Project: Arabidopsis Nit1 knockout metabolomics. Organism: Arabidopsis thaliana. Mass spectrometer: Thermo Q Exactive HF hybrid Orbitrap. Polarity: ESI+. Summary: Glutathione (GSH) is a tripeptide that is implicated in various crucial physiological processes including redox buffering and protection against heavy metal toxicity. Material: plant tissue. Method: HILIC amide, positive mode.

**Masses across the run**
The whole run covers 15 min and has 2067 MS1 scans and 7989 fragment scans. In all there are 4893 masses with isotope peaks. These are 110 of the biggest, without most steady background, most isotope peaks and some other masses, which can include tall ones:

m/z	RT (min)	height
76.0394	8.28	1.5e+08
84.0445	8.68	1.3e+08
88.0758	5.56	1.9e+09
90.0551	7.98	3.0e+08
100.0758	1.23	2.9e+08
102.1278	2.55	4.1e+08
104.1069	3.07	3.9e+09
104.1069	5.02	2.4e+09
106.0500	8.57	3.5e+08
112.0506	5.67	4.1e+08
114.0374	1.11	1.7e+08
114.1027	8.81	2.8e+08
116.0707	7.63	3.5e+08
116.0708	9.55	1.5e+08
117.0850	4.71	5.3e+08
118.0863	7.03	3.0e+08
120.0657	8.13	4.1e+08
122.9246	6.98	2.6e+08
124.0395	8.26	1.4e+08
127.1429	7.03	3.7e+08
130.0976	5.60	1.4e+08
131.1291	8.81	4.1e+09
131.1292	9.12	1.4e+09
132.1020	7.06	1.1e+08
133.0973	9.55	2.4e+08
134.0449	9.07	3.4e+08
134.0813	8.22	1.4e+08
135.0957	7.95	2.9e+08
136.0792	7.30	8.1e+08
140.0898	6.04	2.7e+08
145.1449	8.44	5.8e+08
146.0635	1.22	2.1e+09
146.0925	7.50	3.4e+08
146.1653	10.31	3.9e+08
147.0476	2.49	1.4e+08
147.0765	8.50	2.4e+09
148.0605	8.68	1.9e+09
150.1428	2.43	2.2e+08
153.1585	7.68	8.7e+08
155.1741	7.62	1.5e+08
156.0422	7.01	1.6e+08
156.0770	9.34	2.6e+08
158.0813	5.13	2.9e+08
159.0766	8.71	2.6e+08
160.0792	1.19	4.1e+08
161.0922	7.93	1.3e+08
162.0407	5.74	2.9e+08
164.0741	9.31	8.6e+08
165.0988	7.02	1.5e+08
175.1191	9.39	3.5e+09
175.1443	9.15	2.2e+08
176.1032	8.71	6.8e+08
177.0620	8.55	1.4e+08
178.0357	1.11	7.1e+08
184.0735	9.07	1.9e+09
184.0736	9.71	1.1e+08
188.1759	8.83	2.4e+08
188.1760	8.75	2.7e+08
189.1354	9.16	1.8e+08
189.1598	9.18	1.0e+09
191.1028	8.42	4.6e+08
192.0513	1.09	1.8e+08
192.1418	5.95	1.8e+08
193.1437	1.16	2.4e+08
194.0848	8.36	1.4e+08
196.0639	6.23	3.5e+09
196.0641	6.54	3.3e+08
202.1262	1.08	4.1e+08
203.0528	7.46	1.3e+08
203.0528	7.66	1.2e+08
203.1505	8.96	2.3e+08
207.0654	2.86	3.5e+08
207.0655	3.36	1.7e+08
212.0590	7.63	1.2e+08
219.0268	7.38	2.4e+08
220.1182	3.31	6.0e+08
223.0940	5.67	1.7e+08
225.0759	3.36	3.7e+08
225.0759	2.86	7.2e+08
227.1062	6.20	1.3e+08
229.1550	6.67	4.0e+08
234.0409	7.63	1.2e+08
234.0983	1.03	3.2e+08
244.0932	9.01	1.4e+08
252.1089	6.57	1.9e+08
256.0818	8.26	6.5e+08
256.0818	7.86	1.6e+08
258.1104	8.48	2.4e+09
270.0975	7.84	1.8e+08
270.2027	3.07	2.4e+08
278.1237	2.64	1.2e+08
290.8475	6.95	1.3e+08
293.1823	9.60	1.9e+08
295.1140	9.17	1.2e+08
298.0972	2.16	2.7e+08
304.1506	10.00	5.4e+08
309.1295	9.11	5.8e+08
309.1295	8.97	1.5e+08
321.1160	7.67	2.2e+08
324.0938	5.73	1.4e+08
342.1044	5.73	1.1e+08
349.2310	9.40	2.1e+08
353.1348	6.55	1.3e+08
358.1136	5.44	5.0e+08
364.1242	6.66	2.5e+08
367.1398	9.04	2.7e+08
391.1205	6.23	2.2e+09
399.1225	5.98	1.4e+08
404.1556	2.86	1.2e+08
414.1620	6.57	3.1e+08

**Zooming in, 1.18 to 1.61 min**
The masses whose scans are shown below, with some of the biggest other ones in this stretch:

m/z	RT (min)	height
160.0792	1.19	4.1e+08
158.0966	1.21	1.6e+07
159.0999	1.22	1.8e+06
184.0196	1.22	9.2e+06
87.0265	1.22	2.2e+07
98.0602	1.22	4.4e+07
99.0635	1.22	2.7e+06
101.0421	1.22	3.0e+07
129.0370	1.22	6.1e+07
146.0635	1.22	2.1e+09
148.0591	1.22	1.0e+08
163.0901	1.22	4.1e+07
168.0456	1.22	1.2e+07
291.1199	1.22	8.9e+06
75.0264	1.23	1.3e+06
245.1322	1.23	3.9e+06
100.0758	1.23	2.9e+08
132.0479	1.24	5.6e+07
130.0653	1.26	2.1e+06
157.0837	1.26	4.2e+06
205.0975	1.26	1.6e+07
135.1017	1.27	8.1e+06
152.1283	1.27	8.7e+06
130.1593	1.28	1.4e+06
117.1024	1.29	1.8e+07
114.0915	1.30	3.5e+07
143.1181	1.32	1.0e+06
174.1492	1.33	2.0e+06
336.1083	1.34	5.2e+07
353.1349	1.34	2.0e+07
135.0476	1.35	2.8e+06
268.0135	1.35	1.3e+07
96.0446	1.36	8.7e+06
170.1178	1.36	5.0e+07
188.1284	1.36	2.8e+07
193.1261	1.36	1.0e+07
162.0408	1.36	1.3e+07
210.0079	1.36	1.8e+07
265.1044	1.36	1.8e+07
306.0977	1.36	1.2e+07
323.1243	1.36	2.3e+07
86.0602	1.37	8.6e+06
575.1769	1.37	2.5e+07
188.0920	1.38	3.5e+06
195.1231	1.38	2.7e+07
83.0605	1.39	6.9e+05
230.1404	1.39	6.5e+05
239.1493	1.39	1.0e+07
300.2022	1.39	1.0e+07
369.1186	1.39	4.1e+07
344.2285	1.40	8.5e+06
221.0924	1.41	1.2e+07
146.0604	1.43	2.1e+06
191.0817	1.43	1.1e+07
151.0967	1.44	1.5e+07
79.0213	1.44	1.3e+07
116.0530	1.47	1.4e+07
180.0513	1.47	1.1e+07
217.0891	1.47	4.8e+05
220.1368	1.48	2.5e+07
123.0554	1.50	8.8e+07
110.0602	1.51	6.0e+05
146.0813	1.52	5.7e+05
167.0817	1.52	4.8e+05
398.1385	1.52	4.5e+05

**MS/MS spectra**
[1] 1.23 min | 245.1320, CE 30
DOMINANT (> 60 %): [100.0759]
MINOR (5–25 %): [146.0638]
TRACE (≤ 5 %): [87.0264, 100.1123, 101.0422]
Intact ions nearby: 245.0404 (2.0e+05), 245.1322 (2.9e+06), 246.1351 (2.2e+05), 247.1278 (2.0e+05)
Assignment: Best ion formula, uncertain: C11H21N2O2S+.
Assigned peaks:
  100.0759: C5H10NO+
  146.0638: C6H12NOS+ (C5H9NO lost)

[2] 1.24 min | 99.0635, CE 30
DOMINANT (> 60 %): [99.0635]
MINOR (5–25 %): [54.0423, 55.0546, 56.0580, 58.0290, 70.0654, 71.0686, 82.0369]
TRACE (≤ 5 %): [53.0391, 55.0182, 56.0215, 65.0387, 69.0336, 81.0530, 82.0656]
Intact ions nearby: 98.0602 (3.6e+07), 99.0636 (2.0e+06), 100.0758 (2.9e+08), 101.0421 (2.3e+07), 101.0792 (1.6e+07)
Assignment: Ion formula C5H8NO+; adduct and structure open. The selected precursor is its M+1 isotope peak.

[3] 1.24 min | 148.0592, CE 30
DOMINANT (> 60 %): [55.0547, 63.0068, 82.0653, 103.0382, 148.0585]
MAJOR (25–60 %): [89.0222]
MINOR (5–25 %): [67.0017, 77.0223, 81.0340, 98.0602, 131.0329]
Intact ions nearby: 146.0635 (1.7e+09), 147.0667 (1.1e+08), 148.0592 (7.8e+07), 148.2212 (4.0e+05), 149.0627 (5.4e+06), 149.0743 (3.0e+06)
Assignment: Losses from the precursor: NH3 to 131.0329, CH3NO to 103.0382. Low-mass fragments fit 98.0602 C5H8NO+, 82.0653 C5H8N+, 81.0340 C5H5O+. No confident formula. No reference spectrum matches.

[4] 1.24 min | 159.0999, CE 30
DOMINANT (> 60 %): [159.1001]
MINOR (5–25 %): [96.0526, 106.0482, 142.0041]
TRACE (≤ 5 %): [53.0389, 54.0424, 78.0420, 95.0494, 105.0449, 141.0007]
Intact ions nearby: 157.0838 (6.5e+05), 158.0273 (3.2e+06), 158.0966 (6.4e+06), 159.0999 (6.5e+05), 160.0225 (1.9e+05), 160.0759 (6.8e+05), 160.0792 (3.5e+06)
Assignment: No confident formula. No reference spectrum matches.

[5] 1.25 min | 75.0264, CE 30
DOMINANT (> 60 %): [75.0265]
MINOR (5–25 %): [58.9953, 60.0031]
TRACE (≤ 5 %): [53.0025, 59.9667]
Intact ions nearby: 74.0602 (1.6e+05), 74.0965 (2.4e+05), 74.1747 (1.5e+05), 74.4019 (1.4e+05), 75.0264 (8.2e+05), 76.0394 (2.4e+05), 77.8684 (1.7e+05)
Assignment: Ion formula C3H7S+; adduct and structure open. May be an in-source fragment.
Assigned peaks:
  58.9953: C2H3S+ (CH4 lost)
  75.0265: precursor

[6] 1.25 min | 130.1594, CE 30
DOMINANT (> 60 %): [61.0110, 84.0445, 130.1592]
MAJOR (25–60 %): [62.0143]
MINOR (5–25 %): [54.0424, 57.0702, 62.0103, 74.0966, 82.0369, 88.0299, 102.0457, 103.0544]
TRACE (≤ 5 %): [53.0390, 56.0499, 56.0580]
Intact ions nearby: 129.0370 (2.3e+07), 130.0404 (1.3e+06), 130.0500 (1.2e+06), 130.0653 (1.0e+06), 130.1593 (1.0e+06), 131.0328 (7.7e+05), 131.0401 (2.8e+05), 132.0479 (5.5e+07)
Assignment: Best ion formula, uncertain: C8H20N+. The spectrum may be mixed.

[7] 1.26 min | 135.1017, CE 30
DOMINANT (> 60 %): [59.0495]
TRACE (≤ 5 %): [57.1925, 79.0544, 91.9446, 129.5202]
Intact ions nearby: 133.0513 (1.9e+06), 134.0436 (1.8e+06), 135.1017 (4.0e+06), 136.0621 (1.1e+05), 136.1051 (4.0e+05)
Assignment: Ion C6H15O3+, likely [M+H]+ of C6H14O3; structure open.
Possible structures for C6H14O3 [M+H]+ (probability):
  0.16 1,2,6-Hexanetriol, OCCCCC(O)CO
  0.13 Diglyme, COCCOCCOC
  0.07 poly(propylene glycol) macromolecule, CC(O)COC(C)CO
  0.64 not listed
Assigned peaks:
  59.0495: C3H7O+ (C3H8O2 lost)

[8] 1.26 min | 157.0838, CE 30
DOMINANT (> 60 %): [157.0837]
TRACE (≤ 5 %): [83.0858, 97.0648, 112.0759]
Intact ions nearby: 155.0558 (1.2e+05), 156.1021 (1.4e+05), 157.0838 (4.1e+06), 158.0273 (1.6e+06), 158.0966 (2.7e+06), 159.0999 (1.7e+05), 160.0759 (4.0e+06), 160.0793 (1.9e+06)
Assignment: Comes out with scan 7, and the two masses fit one molecule, C6H14O3, as [M+H]+ there and [M+Na]+ here. That would make the ion C6H14NaO3+.
Assigned peaks:
  83.0858: C6H11+
  97.0648: C6H9O+
  157.0837: precursor

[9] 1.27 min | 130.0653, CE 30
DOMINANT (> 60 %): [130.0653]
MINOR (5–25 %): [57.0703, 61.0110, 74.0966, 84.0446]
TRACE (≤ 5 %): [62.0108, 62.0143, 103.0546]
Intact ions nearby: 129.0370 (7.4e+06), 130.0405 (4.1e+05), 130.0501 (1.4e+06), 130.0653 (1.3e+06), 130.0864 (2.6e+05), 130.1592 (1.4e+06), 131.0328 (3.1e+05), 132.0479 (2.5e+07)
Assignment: Best ion formula, uncertain: C9H8N+. The spectrum may be mixed.

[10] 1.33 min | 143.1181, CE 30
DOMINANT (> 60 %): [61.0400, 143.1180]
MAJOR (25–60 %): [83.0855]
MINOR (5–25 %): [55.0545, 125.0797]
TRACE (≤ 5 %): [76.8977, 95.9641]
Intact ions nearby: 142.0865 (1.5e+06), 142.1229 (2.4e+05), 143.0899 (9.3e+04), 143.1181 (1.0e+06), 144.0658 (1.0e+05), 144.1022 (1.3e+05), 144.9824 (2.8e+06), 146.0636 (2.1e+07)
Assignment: Ion C7H15N2O+, likely [M+H]+ of C7H14N2O; structure open.
Possible structures for C7H14N2O [M+H]+ (probability):
  0.38 cyclohexylurea, NC(=O)NC1CCCCC1
  0.62 not listed
Assigned peaks:
  55.0545: C4H7+ (C3H8N2O lost)
  83.0855: C6H11+ (CH4N2O lost)
  143.1180: precursor

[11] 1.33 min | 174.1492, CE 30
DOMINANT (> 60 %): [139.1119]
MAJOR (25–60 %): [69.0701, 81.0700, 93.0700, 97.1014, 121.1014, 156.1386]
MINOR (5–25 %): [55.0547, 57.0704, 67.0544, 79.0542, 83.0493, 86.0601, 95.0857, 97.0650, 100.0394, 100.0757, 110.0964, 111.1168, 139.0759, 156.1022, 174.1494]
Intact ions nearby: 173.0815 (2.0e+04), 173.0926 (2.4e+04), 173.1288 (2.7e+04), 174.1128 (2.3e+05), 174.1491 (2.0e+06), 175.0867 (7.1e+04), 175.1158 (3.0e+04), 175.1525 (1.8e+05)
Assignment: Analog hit: Allyl hexanoate | C=CCOC(=O)CCCCC | [M+H]+ | delta +17.0265 | +H3N. 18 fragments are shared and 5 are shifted. Ion formula C9H20NO2+. Suggests ammonia added, most simply the ammonium adduct of the same compound. The link is tentative.
Assigned peaks:
  55.0547: C4H7+
  57.0704: C4H9+
  67.0544: C5H7+
  69.0701: C5H9+
  79.0542: C6H7+
  81.0700: C6H9+
  83.0493: C5H7O+
  86.0601: C4H8NO+ (C5H12O lost)
  93.0700: C7H9+
  95.0857: C7H11+
  97.0650: C6H9O+
  97.1014: C7H13+ (C2H7NO2 lost)
  100.0757: C5H10NO+ (C4H10O lost)
  110.0964: C7H12N+
  111.1168: C8H15+ (CH5NO2 lost)
  121.1014: C9H13+ (2 H2O + NH3 lost)
  139.1119: C9H15O+ (H2O + NH3 lost)
  156.1386: C9H18NO+ (H2O lost)
  174.1494: precursor

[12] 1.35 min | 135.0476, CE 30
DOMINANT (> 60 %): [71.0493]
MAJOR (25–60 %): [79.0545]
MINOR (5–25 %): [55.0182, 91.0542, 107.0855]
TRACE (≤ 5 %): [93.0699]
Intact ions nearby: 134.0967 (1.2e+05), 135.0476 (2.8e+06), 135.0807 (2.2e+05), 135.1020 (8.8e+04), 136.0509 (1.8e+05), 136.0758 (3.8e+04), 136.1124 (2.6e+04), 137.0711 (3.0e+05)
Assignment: Ion formula C5H11O2S+; adduct and structure open.
Assigned peaks:
  55.0182: C3H3O+
  71.0493: C4H7O+ (CH4OS lost)

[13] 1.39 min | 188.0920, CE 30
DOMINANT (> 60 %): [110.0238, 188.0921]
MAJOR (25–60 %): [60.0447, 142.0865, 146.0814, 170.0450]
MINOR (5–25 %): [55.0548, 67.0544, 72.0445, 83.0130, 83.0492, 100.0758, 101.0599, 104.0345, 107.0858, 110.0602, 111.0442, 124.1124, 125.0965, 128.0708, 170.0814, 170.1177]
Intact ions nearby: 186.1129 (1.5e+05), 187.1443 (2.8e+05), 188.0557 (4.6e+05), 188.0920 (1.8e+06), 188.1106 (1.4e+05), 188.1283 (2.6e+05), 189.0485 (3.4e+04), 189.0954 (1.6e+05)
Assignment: Ion formula C8H14NO4+; adduct and structure open.
Assigned peaks:
  55.0548: C4H7+
  60.0447: C2H6NO+
  67.0544: C5H7+
  72.0445: C3H6NO+
  83.0130: C4H3O2+
  83.0492: C5H7O+
  100.0758: C5H10NO+ (C3H4O3 lost)
  101.0599: C5H9O2+ (C3H5NO2 lost)
  104.0345: C3H6NO3+ (C5H8O lost)
  110.0238: C5H4NO2+
  110.0602: C6H8NO+ (C2H6O3 lost)
  111.0442: C6H7O2+ (C2H7NO2 lost)
  128.0708: C6H10NO2+ (C2H4O2 lost)
  142.0865: C7H12NO2+ (CH2O2 lost)
  146.0814: C6H12NO3+ (C2H2O lost)
  170.0814: C8H12NO3+ (H2O lost)
  188.0921: precursor

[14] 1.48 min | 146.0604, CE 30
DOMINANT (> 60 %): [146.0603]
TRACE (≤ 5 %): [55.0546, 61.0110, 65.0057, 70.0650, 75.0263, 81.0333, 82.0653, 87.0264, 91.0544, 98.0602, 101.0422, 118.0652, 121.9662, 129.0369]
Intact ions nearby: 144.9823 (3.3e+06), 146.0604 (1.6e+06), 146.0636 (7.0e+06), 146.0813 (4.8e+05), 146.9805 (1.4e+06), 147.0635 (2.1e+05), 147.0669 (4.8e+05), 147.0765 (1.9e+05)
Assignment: Best ion formula, uncertain: C9H8NO+. The spectrum may be mixed.

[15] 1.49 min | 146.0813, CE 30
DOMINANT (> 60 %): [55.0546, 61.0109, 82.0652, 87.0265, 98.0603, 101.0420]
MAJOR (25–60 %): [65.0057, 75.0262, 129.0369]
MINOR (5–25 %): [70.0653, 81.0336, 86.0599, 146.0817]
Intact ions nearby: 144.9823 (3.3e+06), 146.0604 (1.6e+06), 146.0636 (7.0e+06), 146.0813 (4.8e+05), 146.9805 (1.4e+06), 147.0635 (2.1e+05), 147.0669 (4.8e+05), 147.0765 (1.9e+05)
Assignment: Tentatively N-Isobutyrylglycine, CC(C)C(=O)NCC(=O)O or a related isomer (C6H11NO3, [M+H]+). The spectrum may be mixed.

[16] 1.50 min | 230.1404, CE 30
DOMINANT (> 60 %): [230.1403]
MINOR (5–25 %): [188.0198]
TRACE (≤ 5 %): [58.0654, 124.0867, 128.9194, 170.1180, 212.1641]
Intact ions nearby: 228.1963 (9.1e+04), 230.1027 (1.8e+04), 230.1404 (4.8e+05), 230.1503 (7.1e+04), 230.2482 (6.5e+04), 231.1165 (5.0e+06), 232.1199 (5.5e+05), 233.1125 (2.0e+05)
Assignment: Losses from the precursor: C2H4O2 to 170.1180. Low-mass fragments fit 170.1180 C9H16NO2+, 124.0867 C6H10N3+, 58.0654 C3H8N+. No confident formula. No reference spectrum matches.

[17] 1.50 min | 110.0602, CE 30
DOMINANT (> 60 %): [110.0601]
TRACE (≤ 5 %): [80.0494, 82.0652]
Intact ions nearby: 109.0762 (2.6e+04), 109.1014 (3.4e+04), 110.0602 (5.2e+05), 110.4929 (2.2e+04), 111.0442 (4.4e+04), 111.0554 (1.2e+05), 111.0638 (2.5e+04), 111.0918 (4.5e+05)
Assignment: Best ion formula, uncertain: C6H8NO+.
Possible structures for C6H7NO [M+H]+ (probability):
  0.21 Cn1cccc1C=O
  0.79 not listed
Assigned peaks:
  80.0494: C5H6N+ (CH2O lost)
  82.0652: C5H8N+ (CO lost)
  110.0601: precursor

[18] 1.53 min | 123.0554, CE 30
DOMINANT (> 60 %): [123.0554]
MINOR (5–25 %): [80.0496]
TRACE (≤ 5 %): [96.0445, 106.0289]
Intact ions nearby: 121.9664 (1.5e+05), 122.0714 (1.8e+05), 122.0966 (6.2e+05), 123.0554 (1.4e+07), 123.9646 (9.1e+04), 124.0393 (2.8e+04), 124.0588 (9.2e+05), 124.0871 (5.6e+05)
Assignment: [M+H]+ of C6H6N2O; probably Nicotinamide, NC(=O)c1cccnc1 or a near isomer. Likely class: Pyridines and derivatives.
Possible structures for C6H6N2O [M+H]+ (probability):
  0.44 Nicotinamide, NC(=O)c1cccnc1
  0.56 not listed
Assigned peaks:
  80.0496: C5H6N+ (HNCO lost)
  96.0445: C5H6NO+ (HCN lost)
  106.0289: C6H4NO+ (NH3 lost)
  123.0554: precursor

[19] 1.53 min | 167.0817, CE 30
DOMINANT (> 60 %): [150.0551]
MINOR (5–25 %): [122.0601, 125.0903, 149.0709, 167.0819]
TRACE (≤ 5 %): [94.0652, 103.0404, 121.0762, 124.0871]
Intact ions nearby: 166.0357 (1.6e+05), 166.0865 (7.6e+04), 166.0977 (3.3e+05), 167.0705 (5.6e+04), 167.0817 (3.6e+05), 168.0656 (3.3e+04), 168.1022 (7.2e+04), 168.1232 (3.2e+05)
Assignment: Ion C8H11N2O2+, likely [M+H]+ of C8H10N2O2; structure open.
Assigned peaks:
  122.0601: C7H8NO+ (CH3NO lost)
  149.0709: C8H9N2O+ (H2O lost)
  150.0551: C8H8NO2+ (NH3 lost)
  167.0819: precursor

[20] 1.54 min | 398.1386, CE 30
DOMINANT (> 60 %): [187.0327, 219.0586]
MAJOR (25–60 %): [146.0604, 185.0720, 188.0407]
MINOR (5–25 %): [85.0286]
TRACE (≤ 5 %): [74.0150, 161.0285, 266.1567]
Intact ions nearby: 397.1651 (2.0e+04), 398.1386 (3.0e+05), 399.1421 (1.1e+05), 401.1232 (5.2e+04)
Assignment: Ion C17H24N3O6S+, likely [M+NH4]+ of C17H20N2O6S; structure open.
Assigned peaks:
  85.0286: C4H5O2+
  146.0604: C9H8NO+
  185.0720: C11H9N2O+
  187.0327: C10H7N2S+
  188.0407: C10H8N2S+•
  219.0586: C11H11N2OS+
  266.1567: C15H24NOS+

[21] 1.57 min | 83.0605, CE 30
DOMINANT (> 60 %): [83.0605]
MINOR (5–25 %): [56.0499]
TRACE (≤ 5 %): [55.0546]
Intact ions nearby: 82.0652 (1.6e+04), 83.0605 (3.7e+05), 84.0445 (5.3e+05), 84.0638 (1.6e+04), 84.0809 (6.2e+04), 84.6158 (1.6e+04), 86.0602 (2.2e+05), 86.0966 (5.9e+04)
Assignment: Ion C4H7N2+, likely [M+H]+ of C4H6N2; structure open. This scan alone may not settle the call.
Possible structures for C4H6N2 [M+H]+ (probability):
  0.31 Fomepizole, Cc1cn[nH]c1
  0.11 1-Methylimidazole, Cn1ccnc1
  0.06 2-Methylimidazole, Cc1ncc[nH]1
  0.52 not listed
Assigned peaks:
  56.0499: C3H6N+ (HCN lost)
  83.0605: precursor

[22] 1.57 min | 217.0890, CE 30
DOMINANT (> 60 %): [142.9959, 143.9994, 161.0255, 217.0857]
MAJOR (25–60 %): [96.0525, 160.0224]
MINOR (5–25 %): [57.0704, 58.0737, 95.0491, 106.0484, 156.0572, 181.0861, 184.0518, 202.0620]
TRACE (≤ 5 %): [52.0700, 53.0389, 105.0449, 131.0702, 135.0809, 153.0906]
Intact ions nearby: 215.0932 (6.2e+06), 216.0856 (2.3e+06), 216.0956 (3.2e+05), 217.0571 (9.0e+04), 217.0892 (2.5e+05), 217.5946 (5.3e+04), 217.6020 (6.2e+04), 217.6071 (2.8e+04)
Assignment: Likely magnesium adduct ion: MgC4H16N3O4Na+.

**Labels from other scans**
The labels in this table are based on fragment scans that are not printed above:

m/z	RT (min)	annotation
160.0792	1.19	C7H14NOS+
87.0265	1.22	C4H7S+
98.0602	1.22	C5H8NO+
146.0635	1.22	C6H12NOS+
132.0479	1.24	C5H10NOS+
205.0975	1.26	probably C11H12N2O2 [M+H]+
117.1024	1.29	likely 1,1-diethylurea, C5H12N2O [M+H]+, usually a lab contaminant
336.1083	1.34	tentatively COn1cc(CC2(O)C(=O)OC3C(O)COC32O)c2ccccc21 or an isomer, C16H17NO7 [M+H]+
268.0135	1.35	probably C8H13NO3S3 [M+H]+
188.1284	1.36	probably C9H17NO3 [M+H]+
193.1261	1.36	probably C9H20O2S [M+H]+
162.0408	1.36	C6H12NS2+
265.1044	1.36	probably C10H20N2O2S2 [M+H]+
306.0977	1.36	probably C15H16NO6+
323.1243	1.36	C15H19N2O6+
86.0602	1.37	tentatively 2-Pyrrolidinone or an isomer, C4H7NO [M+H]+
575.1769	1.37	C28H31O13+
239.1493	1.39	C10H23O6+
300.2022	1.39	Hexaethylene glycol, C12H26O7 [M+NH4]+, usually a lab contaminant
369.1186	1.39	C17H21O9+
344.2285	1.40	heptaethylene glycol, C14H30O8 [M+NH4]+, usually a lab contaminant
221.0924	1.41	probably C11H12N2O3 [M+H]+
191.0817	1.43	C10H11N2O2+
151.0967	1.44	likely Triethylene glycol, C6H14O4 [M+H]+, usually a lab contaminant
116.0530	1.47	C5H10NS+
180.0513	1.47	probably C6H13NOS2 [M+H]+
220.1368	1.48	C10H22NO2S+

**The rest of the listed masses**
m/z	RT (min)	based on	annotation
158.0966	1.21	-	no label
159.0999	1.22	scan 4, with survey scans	probably an isotope peak of 158.0966
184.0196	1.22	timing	probably [M+K]+ of the molecule that gives 146.0635 (C6H11NOS)
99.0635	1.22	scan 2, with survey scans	probably an isotope peak of 98.0602
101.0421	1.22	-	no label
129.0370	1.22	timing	probably [M+H-NH3]+ of the molecule that gives 146.0635 (C6H11NOS)
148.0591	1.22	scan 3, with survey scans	probably an isotope peak of 146.0635
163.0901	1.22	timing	probably [M+NH4]+ of the molecule that gives 146.0635 (C6H11NOS)
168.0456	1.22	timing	probably [M+Na]+ of the molecule that gives 146.0635 (C6H11NOS)
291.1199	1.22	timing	probably [2M+H]+ of the molecule that gives 146.0635 (C6H11NOS)
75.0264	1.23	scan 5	C3H7S+
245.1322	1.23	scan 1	tentatively C11H21N2O2S+
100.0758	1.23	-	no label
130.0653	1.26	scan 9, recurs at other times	tentatively C9H8N+ (the spectrum may be mixed) (perhaps background, or a peak's tail)
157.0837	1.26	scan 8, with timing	probably [M+Na]+ of the molecule that gives 135.1017 (C6H14O3)
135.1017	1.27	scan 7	probably C6H14O3 [M+H]+
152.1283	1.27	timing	probably [M+NH4]+ of the molecule that gives 135.1017 (C6H14O3)
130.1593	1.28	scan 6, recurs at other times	tentatively C8H20N+ (the spectrum may be mixed) (perhaps background, or a peak's tail)
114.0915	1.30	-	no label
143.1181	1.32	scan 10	probably C7H14N2O [M+H]+
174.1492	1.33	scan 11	C9H20NO2+
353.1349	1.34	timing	probably [M+NH4]+ of the molecule that gives 336.1083 (tentatively COn1cc(CC2(O)C(=O)OC3C(O)COC32O)c2ccccc21 or an isomer)
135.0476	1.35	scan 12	C5H11O2S+
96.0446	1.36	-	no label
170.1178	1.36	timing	probably [M+H-H2O]+ of the molecule that gives 188.1284 (C9H17NO3)
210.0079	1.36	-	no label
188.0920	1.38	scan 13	C8H14NO4+
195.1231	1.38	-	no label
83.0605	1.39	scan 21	probably C4H6N2 [M+H]+
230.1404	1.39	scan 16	no label
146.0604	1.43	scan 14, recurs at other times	tentatively C9H8NO+ (the spectrum may be mixed) (perhaps background, or a peak's tail)
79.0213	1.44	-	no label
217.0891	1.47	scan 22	probably a magnesium adduct ion
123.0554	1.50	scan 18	likely Nicotinamide or an isomer, C6H6N2O [M+H]+
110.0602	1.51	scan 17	tentatively C6H8NO+
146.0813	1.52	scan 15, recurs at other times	tentatively N-Isobutyrylglycine or an isomer, C6H11NO3 [M+H]+ (the spectrum may be mixed) (perhaps background, or a peak's tail)
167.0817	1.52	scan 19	probably C8H10N2O2 [M+H]+
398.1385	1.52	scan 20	probably C17H20N2O6S [M+NH4]+

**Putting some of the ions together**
- At 1.22 min, 6 masses probably come from one molecule, C6H11NOS: 146.0635 [M+H]+, 168.0456 [M+Na]+, 163.0901 [M+NH4]+, 184.0196 [M+K]+, 291.1199 [2M+H]+ and 129.0370 [M+H-NH3]+.
- At 1.27 min, 3 masses probably come from one molecule, C6H14O3: 135.1017 [M+H]+, 157.0837 [M+Na]+ and 152.1283 [M+NH4]+.
- At 1.34 min, 2 masses probably come from one molecule, tentatively COn1cc(CC2(O)C(=O)OC3C(O)COC32O)c2ccccc21 or an isomer (C16H17NO7): 336.1083 [M+H]+ and 353.1349 [M+NH4]+.
- At 1.36 min, 2 masses probably come from one molecule, C9H17NO3: 188.1284 [M+H]+ and 170.1178 [M+H-H2O]+.